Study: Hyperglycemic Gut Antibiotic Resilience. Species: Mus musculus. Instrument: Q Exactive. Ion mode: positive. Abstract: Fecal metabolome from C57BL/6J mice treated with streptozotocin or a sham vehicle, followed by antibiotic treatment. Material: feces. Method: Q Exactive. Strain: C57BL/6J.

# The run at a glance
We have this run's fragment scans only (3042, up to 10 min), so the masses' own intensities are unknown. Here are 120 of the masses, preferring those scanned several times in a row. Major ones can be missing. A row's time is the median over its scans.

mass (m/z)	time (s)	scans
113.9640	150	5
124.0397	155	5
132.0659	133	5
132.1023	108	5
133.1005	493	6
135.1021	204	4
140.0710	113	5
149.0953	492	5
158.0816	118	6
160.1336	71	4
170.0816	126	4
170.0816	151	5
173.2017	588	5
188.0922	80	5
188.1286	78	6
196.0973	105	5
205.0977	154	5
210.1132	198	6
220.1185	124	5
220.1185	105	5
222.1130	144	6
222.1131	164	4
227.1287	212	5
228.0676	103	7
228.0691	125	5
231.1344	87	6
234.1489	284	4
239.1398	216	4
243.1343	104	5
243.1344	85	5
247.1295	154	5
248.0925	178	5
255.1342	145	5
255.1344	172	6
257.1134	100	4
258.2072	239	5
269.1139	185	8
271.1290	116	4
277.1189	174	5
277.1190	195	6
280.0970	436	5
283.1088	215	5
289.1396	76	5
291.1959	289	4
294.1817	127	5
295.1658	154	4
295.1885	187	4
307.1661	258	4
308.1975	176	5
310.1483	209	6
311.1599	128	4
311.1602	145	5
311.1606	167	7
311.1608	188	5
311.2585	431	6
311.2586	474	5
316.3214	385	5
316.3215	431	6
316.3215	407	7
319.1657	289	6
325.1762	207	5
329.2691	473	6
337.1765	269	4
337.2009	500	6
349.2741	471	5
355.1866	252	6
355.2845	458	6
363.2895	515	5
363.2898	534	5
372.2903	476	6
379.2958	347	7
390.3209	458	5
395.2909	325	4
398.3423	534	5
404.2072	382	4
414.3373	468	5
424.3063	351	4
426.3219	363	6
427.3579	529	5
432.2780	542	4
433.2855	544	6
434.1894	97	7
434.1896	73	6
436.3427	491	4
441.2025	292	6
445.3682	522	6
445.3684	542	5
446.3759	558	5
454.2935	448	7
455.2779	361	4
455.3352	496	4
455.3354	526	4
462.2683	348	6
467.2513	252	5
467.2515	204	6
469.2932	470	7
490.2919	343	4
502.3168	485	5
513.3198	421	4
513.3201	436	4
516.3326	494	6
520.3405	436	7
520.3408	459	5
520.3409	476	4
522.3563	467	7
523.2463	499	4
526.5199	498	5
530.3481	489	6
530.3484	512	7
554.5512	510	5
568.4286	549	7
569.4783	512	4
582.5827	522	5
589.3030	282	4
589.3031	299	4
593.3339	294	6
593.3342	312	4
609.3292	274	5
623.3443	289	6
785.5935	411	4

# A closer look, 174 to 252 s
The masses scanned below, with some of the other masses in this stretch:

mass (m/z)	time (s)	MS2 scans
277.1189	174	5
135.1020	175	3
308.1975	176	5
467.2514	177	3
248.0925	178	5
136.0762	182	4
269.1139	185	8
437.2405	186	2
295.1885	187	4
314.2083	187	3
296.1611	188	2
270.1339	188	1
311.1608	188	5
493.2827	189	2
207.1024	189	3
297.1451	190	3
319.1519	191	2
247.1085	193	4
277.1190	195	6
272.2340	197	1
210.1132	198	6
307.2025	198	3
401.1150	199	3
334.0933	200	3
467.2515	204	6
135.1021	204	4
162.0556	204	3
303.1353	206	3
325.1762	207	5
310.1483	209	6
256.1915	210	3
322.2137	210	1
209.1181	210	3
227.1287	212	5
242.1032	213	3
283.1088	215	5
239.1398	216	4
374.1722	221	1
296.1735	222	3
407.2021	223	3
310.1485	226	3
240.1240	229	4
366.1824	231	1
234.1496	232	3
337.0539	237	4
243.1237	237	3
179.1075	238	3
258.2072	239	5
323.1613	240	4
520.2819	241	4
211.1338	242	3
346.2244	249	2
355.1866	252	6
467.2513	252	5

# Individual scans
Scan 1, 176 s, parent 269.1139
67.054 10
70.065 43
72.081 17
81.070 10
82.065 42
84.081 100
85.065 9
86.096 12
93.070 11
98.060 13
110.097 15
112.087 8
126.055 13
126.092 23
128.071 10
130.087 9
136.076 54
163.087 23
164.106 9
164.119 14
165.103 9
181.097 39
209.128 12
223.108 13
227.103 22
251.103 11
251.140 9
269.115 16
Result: Ion C12H17N2O5+, likely [M+H]+ of C12H16N2O5; structure open. (p = 0.74).
Peaks: 67.054 C5H7+ | 70.065 C4H8N+ | 72.081 C4H10N+ | 81.070 C6H9+ | 82.065 C5H8N+ | 84.081 C5H10N+ | 85.065 C5H9O+ | 86.096 C5H12N+ | 93.070 C7H9+ | 98.060 C5H8NO+ | 110.097 C7H12N+ | 126.055 C6H8NO2+ | 126.092 C7H12NO+ | 128.071 C6H10NO2+ | 130.087 C6H12NO2+ | 136.076 C8H10NO+ | 163.087 C9H11N2O+ | 164.106 C10H14NO+ | 164.119 C11H16O+• | 165.103 C9H13N2O+ | 181.097 C9H13N2O2+ | 223.108 C11H15N2O3+ | 227.103 C10H15N2O4+ | 251.103 C12H15N2O4+ | 269.115 C12H17N2O5+ precursor

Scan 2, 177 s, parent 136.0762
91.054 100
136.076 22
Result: The ion is C8H10NO+. (p = 1.00). Likely class: Benzene and substituted derivatives.
Peaks: 91.054 C7H7+ | 136.076 C8H10NO+ precursor

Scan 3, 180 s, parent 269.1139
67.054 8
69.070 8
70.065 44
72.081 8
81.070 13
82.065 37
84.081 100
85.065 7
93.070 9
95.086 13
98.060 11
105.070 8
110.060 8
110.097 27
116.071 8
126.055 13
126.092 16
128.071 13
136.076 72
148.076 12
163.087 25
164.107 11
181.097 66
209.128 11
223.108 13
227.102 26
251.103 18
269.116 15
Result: Ion C12H17N2O5+, likely [M+H]+ of C12H16N2O5; structure open. (p = 0.75).
Peaks: 67.054 C5H7+ | 69.070 C5H9+ | 70.065 C4H8N+ | 72.081 C4H10N+ | 81.070 C6H9+ | 82.065 C5H8N+ | 84.081 C5H10N+ | 85.065 C5H9O+ | 93.070 C7H9+ | 95.086 C7H11+ | 98.060 C5H8NO+ | 105.070 C8H9+ | 110.060 C6H8NO+ | 110.097 C7H12N+ | 116.071 C5H10NO2+ | 126.055 C6H8NO2+ | 126.092 C7H12NO+ | 128.071 C6H10NO2+ | 136.076 C8H10NO+ | 148.076 C9H10NO+ | 163.087 C9H11N2O+ | 164.107 C10H14NO+ | 181.097 C9H13N2O2+ | 223.108 C11H15N2O3+ | 227.102 C10H15N2O4+ | 251.103 C12H15N2O4+ | 269.116 C12H17N2O5+ precursor

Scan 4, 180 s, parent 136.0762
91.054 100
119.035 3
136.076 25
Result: The ion is C8H10NO+. (p = 1.00). Likely class: Benzene and substituted derivatives.
Peaks: 91.054 C7H7+ | 136.076 C8H10NO+ precursor

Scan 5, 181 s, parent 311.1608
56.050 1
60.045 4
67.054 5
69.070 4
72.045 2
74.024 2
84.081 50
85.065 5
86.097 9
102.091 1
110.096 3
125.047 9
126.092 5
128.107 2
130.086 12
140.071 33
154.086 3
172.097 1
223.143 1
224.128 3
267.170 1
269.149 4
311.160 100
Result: Ion C15H23N2O5+, likely [M+H]+ of C15H22N2O5; structure open. (p = 0.98). Likely class: Carboxylic acids and derivatives.
Structure candidates for C15H22N2O5 [M+H]+, most likely first: COc1cn(CCCCC(NC(C)=O)C(=O)O)c(C)cc1=O (in silico) 0.07 | CCc1c(O)c(=O)ccn1CCCCC(NC(C)=O)C(=O)O (in silico) 0.03 | not listed 0.90
Peaks: 60.045 C2H6NO+ | 67.054 C5H7+ | 69.070 C5H9+ | 72.045 C3H6NO+ | 74.024 C2H4NO2+ | 84.081 C5H10N+ | 85.065 C5H9O+ | 86.097 C5H12N+ | 110.096 C7H12N+ | 125.047 C6H7NO2+• | 126.092 C7H12NO+ | 128.107 C7H14NO+ | 130.086 C6H12NO2+ | 140.071 C7H10NO2+ | 154.086 C8H12NO2+ | 224.128 C12H18NO3+ | 269.149 C13H21N2O4+ | 311.160 C15H23N2O5+ precursor

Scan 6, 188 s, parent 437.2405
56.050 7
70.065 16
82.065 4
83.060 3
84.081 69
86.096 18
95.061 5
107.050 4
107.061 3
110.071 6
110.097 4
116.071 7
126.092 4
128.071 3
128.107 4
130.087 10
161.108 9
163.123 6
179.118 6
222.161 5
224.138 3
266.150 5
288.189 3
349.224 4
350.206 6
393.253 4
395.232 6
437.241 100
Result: Tentative composition C21H33N4O6+. This ion alone may not settle the call. (p = 0.53).
Peaks: 56.050 C3H6N+ | 70.065 C4H8N+ | 82.065 C5H8N+ | 83.060 C4H7N2+ | 84.081 C5H10N+ | 86.096 C5H12N+ | 95.061 C5H7N2+ | 107.050 C7H7O+ | 107.061 C6H7N2+ | 110.071 C5H8N3+ | 110.097 C7H12N+ | 116.071 C5H10NO2+ | 126.092 C7H12NO+ | 128.071 C6H10NO2+ | 128.107 C7H14NO+ | 130.087 C6H12NO2+ | 161.108 C10H13N2+ | 163.123 C10H15N2+ | 179.118 C10H15N2O+ | 222.161 C12H20N3O+ | 266.150 C13H20N3O3+ | 349.224 C18H29N4O3+ | 437.241 C21H33N4O6+ precursor

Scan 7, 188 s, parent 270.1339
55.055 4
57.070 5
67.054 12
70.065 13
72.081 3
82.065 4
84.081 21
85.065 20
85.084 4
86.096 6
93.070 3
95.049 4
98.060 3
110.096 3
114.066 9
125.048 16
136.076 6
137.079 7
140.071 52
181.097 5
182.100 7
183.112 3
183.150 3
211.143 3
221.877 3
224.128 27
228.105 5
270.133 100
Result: Ion C13H20NO5+, likely [M+H]+ of C13H19NO5; structure open. (p = 0.88).
Peaks: 55.055 C4H7+ | 57.070 C4H9+ | 67.054 C5H7+ | 70.065 C4H8N+ | 72.081 C4H10N+ | 82.065 C5H8N+ | 84.081 C5H10N+ | 85.065 C5H9O+ | 86.096 C5H12N+ | 93.070 C7H9+ | 95.049 C6H7O+ | 98.060 C5H8NO+ | 110.096 C7H12N+ | 125.048 C6H7NO2+• | 136.076 C8H10NO+ | 140.071 C7H10NO2+ | 224.128 C12H18NO3+ | 270.133 C13H20NO5+ precursor

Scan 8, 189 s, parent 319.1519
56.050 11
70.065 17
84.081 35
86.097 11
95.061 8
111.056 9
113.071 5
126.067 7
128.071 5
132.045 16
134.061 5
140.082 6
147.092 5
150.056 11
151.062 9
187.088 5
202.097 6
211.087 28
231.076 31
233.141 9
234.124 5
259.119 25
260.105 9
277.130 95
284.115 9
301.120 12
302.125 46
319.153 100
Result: Losses from the precursor: NH3 to 302.125. Tentative formulas, best first: C14H19N6O3+ 0.85. Top candidate: [M+H]+ of C14H18N6O3. If C14H19N6O3+: fragment formulas: 302.125 C14H16N5O3+, 284.115 C14H14N5O2+, 277.130 C13H17N4O3+, 259.119 C13H15N4O2+, 234.124 C12H16N3O2+, 233.141 C12H17N4O+, 231.076 C12H11N2O3+, 202.097 C11H12N3O+, 187.088 C11H11N2O+, 151.062 C6H7N4O+, 150.056 C8H8NO2+, 147.092 C9H11N2+, 140.082 C6H10N3O+, 134.061 C8H8NO+, 132.045 C8H6NO+, 128.071 C6H10NO2+, 126.067 C5H8N3O+, 113.071 C5H9N2O+, 111.056 C5H7N2O+, 95.061 C5H7N2+, 86.097 C5H12N+, 84.081 C5H10N+, 70.065 C4H8N+, 56.050 C3H6N+.

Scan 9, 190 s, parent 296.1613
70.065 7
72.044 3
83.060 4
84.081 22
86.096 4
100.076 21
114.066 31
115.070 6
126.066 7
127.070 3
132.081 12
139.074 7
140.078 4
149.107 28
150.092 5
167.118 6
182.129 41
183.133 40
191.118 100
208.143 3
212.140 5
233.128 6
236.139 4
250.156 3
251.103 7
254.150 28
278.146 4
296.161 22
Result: Tentative composition C14H22N3O4+. The call may need more than this one scan. (p = 0.57).
Peaks: 70.065 C4H8N+ | 84.081 C5H10N+ | 100.076 C5H10NO+ | 114.066 C4H8N3O+ | 126.066 C5H8N3O+ | 132.081 C9H10N+ | 149.107 C9H13N2+ | 150.092 C9H12NO+ | 167.118 C9H15N2O+ | 182.129 C9H16N3O+ | 191.118 C11H15N2O+ | 212.140 C10H18N3O2+ | 233.128 C13H17N2O2+ | 236.139 C12H18N3O2+ | 251.103 C12H15N2O4+ | 254.150 C12H20N3O3+ | 296.161 C14H22N3O4+ precursor

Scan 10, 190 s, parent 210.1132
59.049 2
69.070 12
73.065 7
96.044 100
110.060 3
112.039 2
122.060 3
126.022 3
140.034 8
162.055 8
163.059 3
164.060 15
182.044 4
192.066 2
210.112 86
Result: Tentative composition C11H16NO3+. (p = 0.76).
Structure candidates for C11H15NO3 [M+H]+, most likely first: 2-(3-hydroxypyridin-1-ium-1-yl)-4-methylpentanoate, CC(C)CC(C(=O)[O-])[n+]1cccc(O)c1 0.14 | not listed 0.86
Peaks: 69.070 C5H9+ | 73.065 C4H9O+ | 96.044 C5H6NO+ | 140.034 C6H6NO3+ | 162.055 C9H8NO2+ | 210.112 C11H16NO3+ precursor

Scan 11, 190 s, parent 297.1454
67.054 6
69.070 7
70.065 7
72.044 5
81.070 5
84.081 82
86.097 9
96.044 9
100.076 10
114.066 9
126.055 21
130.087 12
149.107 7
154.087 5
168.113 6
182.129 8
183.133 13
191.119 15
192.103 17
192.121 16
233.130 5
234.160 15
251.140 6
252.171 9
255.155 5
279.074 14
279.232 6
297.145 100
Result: Ion C14H21N2O5+, likely [M+H]+ of C14H20N2O5; structure open. (p = 0.83). Likely class: Carboxylic acids and derivatives.
Peaks: 67.054 C5H7+ | 69.070 C5H9+ | 70.065 C4H8N+ | 72.044 C3H6NO+ | 81.070 C6H9+ | 84.081 C5H10N+ | 86.097 C5H12N+ | 96.044 C5H6NO+ | 100.076 C5H10NO+ | 126.055 C6H8NO2+ | 130.087 C6H12NO2+ | 149.107 C9H13N2+ | 154.087 C8H12NO2+ | 191.119 C11H15N2O+ | 233.130 C13H17N2O2+ | 251.140 C13H19N2O3+ | 297.145 C14H21N2O5+ precursor

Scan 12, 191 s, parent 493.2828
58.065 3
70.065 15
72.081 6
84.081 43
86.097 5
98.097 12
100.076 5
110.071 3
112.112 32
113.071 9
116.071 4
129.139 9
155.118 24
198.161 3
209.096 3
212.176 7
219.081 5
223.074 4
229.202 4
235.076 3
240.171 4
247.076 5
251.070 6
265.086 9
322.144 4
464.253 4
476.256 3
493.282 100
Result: [M+H]+ of C28H36N4O4; a weak lead is O=C1CC2NCCCNCCCCN(CCCN1)C(=O)C1c3c(cccc32)OC1c1ccc(O)cc1 or something close to it. (p = 0.51).
Peaks: 58.065 C3H8N+ | 70.065 C4H8N+ | 72.081 C4H10N+ | 84.081 C5H10N+ | 86.097 C5H12N+ | 98.097 C6H12N+ | 100.076 C5H10NO+ | 110.071 C5H8N3+ | 112.112 C7H14N+ | 113.071 C5H9N2O+ | 116.071 C5H10NO2+ | 129.139 C7H17N2+ | 155.118 C8H15N2O+ | 198.161 C10H20N3O+ | 209.096 C15H13O+ | 212.176 C11H22N3O+ | 219.081 C16H11O+ | 229.202 C11H25N4O+ | 235.076 C16H11O2+ | 240.171 C12H22N3O2+ | 247.076 C17H11O2+ | 251.070 C16H11O3+ | 265.086 C17H13O3+ | 322.144 C20H20NO3+ | 464.253 C27H34N3O4+ | 476.256 C28H34N3O4+ | 493.282 C28H37N4O4+ precursor

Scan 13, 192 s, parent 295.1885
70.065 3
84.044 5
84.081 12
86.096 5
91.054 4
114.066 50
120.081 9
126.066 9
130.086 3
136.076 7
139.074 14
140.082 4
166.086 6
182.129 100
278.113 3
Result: Small ions: 126.066 C5H8N3O+, 120.081 C8H10N+, 114.066 C4H8N3O+, 86.096 C5H12N+, 84.081 C5H10N+. Tentative formulas, best first: C13H23N6O2+ 0.17.

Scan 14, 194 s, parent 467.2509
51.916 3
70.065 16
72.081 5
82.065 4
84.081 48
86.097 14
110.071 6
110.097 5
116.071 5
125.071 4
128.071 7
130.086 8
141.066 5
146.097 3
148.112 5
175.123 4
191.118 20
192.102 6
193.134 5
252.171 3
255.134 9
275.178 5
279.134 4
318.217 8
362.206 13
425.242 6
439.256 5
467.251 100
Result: Tentative composition C22H35N4O7+. (p = 0.66).
Structure candidates for C22H34N4O7 [M+H]+, most likely first: CC(=O)NC(CCCCN=c1ccn(CCCCC(NC(C)=O)C(=O)O)c(C)c1O)C(=O)O 0.11 | not listed 0.89
Peaks: 70.065 C4H8N+ | 72.081 C4H10N+ | 82.065 C5H8N+ | 84.081 C5H10N+ | 86.097 C5H12N+ | 110.071 C5H8N3+ | 110.097 C7H12N+ | 116.071 C5H10NO2+ | 125.071 C6H9N2O+ | 128.071 C6H10NO2+ | 130.086 C6H12NO2+ | 141.066 C6H9N2O2+ | 146.097 C10H12N+ | 148.112 C10H14N+ | 175.123 C11H15N2+ | 191.118 C11H15N2O+ | 192.102 C11H14NO2+ | 193.134 C11H17N2O+ | 252.171 C13H22N3O2+ | 255.134 C12H19N2O4+ | 279.134 C14H19N2O4+ | 318.217 C18H28N3O2+ | 362.206 C19H28N3O4+ | 439.256 C21H35N4O6+ | 467.251 C22H35N4O7+ precursor

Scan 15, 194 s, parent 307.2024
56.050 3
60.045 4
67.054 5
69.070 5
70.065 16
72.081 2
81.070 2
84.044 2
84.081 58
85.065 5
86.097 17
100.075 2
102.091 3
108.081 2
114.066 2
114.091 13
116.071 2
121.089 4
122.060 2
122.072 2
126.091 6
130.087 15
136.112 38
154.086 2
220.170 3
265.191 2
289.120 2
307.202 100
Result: Tentative composition C17H27N2O3+. The call may need more than this one scan. (p = 0.69).
Peaks: 56.050 C3H6N+ | 60.045 C2H6NO+ | 67.054 C5H7+ | 69.070 C5H9+ | 70.065 C4H8N+ | 84.081 C5H10N+ | 85.065 C5H9O+ | 86.097 C5H12N+ | 102.091 C5H12NO+ | 114.091 C6H12NO+ | 116.071 C5H10NO2+ | 126.091 C7H12NO+ | 130.087 C6H12NO2+ | 136.112 C9H14N+ | 154.086 C8H12NO2+ | 220.170 C14H22NO+ | 265.191 C15H25N2O2+ | 307.202 C17H27N2O3+ precursor

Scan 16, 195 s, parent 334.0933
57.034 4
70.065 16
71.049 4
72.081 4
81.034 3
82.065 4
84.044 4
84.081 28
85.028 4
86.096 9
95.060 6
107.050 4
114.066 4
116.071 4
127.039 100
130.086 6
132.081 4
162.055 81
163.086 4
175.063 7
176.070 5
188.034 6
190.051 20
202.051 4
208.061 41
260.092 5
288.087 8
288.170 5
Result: Tentative formulas, best first: C16H16NO7+ 0.88. Top candidate: [M+H]+ of C16H15NO7. If C16H16NO7+: fragment formulas: 288.087 C15H14NO5+, 260.092 C14H14NO4+, 208.061 C10H10NO4+, 202.051 C11H8NO3+, 190.051 C10H8NO3+, 188.034 C10H6NO3+, 176.070 C10H10NO2+, 162.055 C9H8NO2+, 132.081 C9H10N+, 127.039 C6H7O3+, 116.071 C5H10NO2+, 85.028 C4H5O2+, 84.081 C5H10N+, 84.044 C4H6NO+, 72.081 C4H10N+, 70.065 C4H8N+.

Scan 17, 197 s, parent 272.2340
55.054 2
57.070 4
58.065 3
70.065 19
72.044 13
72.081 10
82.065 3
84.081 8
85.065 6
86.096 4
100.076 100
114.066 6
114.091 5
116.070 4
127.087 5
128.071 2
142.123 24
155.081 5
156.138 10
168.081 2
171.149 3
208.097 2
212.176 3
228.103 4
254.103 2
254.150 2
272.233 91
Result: Ion C14H30N3O2+, likely [M+H]+ of C14H29N3O2; structure open. (p = 0.79).
Structure candidates for C14H29N3O2 [M+H]+, most likely first: CCCCC(=O)NCCCCNCCCNC(C)=O (in silico) 0.16 | CCCCC(=O)NCCCNCCCCNC(C)=O (in silico) 0.05 | not listed 0.79
Peaks: 57.070 C4H9+ | 70.065 C4H8N+ | 72.044 C3H6NO+ | 72.081 C4H10N+ | 84.081 C5H10N+ | 85.065 C5H9O+ | 100.076 C5H10NO+ | 114.066 C4H8N3O+ | 114.091 C6H12NO+ | 127.087 C6H11N2O+ | 142.123 C8H16NO+ | 156.138 C9H18NO+ | 272.233 C14H30N3O2+ precursor

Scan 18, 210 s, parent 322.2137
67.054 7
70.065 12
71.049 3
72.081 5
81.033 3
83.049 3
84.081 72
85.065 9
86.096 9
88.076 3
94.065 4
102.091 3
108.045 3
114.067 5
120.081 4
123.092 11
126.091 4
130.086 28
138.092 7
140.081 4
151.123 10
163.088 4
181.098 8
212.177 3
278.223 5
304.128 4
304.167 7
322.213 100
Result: Small ions: 151.123 C9H15N2+, 140.081 C6H10N3O+, 138.092 C8H12NO+, 130.086 C6H12NO2+, 123.092 C7H11N2+, 120.081 C8H10N+, 94.065 C6H8N+, 86.096 C5H12N+, 85.065 C5H9O+, 84.081 C5H10N+, 72.081 C4H10N+, 70.065 C4H8N+, 67.054 C5H7+. Tentative formulas, best first: C17H28N3O3+ 0.12.

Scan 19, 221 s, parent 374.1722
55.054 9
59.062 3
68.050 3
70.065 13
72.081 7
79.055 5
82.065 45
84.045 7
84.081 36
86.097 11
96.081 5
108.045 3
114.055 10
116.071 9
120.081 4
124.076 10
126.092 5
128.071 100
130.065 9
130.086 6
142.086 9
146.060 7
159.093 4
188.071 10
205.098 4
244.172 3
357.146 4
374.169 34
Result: Tentative composition C19H24N3O5+. (p = 0.76).
Peaks: 55.054 C4H7+ | 70.065 C4H8N+ | 72.081 C4H10N+ | 79.055 C6H7+ | 82.065 C5H8N+ | 84.045 C4H6NO+ | 84.081 C5H10N+ | 86.097 C5H12N+ | 96.081 C6H10N+ | 114.055 C5H8NO2+ | 116.071 C5H10NO2+ | 120.081 C8H10N+ | 124.076 C7H10NO+ | 126.092 C7H12NO+ | 128.071 C6H10NO2+ | 130.065 C9H8N+ | 130.086 C6H12NO2+ | 142.086 C7H12NO2+ | 146.060 C9H8NO+ | 188.071 C11H10NO2+ | 357.146 C19H21N2O5+ | 374.169 C19H24N3O5+ precursor

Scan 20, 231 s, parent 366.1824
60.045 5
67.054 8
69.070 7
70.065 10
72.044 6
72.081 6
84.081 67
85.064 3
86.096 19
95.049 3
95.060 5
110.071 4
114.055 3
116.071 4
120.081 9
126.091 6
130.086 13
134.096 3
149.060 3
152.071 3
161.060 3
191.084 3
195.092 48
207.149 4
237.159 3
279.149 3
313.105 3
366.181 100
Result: Ion C21H24N3O3+, likely [M+H]+ of C21H23N3O3; structure open. (p = 0.83).
Structure candidates for C21H23N3O3 [M+H]+, most likely first: CC(=O)NC(CCCCNc1c2ccccc2nc2ccccc12)C(=O)O (in silico) 0.20 | not listed 0.80
Peaks: 60.045 C2H6NO+ | 67.054 C5H7+ | 69.070 C5H9+ | 70.065 C4H8N+ | 72.044 C3H6NO+ | 72.081 C4H10N+ | 84.081 C5H10N+ | 85.064 C5H9O+ | 86.096 C5H12N+ | 95.049 C6H7O+ | 95.060 C5H7N2+ | 110.071 C5H8N3+ | 114.055 C5H8NO2+ | 116.071 C5H10NO2+ | 120.081 C8H10N+ | 126.091 C7H12NO+ | 130.086 C6H12NO2+ | 134.096 C9H12N+ | 149.060 C9H9O2+ | 152.071 C8H10NO2+ | 161.060 C10H9O2+ | 195.092 C13H11N2+ | 207.149 C12H19N2O+ | 279.149 C18H19N2O+ | 366.181 C21H24N3O3+ precursor

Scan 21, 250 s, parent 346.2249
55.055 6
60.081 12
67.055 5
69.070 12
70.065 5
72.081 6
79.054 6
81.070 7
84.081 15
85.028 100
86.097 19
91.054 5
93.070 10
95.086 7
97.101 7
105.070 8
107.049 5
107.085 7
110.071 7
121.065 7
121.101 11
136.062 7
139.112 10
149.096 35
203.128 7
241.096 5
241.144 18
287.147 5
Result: Small ions: 139.112 C9H15O+, 121.101 C9H13+, 121.065 C8H9O+, 110.071 C5H8N3+, 107.085 C8H11+, 105.070 C8H9+, 97.101 C7H13+, 95.086 C7H11+, 93.070 C7H9+, 91.054 C7H7+, 86.097 C5H12N+, 85.028 C4H5O2+, 84.081 C5H10N+, 81.070 C6H9+, 79.054 C6H7+, 72.081 C4H10N+, 69.070 C5H9+, 60.081 C3H10N+, 55.055 C4H7+. Tentative formulas, best first: C18H28N5O2+ 0.14.

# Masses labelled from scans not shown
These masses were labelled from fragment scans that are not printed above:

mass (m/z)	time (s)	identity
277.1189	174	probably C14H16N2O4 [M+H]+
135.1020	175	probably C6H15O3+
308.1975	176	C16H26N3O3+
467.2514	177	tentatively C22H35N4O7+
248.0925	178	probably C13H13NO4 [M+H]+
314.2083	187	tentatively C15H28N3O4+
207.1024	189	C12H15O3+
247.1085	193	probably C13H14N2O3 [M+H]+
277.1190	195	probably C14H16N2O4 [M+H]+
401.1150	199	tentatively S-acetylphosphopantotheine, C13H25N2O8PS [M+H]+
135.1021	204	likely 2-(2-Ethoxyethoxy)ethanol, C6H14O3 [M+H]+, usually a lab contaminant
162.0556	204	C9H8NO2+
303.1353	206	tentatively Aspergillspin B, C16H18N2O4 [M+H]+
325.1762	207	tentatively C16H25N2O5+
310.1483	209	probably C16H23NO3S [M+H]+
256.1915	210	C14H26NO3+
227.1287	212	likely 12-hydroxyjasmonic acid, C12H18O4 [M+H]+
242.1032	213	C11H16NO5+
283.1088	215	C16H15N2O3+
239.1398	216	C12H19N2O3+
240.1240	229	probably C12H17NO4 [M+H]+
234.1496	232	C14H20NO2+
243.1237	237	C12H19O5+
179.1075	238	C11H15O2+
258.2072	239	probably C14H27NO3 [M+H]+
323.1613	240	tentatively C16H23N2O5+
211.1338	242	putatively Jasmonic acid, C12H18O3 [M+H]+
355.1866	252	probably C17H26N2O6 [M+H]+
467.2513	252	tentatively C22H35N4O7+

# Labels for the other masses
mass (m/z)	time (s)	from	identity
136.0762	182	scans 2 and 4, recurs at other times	C8H10NO+ (perhaps background, or a peak's tail)
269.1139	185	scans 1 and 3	probably C12H16N2O5 [M+H]+
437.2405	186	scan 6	tentatively C21H33N4O6+
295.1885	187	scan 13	unknown
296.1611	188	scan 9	tentatively C14H22N3O4+
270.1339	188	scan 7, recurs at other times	probably C13H19NO5 [M+H]+ (perhaps background, or a peak's tail)
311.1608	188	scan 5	probably C15H22N2O5 [M+H]+
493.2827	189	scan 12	tentatively O=C1CC2NCCCNCCCCN(CCCN1)C(=O)C1c3c(cccc32)OC1c1ccc(O)cc1 or an isomer, C28H36N4O4 [M+H]+
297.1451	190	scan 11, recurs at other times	probably C14H20N2O5 [M+H]+ (perhaps background, or a peak's tail)
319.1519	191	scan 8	unknown
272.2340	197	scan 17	probably C14H29N3O2 [M+H]+
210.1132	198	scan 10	tentatively C11H16NO3+
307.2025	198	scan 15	tentatively C17H27N2O3+
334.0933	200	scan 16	unknown
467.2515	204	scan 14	tentatively C22H35N4O7+
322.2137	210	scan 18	unknown
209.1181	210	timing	probably [M+H-H2O]+ of the molecule that gives 227.1287 (likely 12-hydroxyjasmonic acid)
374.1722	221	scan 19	tentatively C19H24N3O5+
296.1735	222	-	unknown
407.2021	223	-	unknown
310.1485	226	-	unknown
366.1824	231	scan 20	probably C21H23N3O3 [M+H]+
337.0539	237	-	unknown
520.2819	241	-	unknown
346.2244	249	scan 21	unknown

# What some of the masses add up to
- At 212 s, 2 masses probably come from one molecule, likely 12-hydroxyjasmonic acid (C12H18O4): 227.1287 [M+H]+ and 209.1181 [M+H-H2O]+.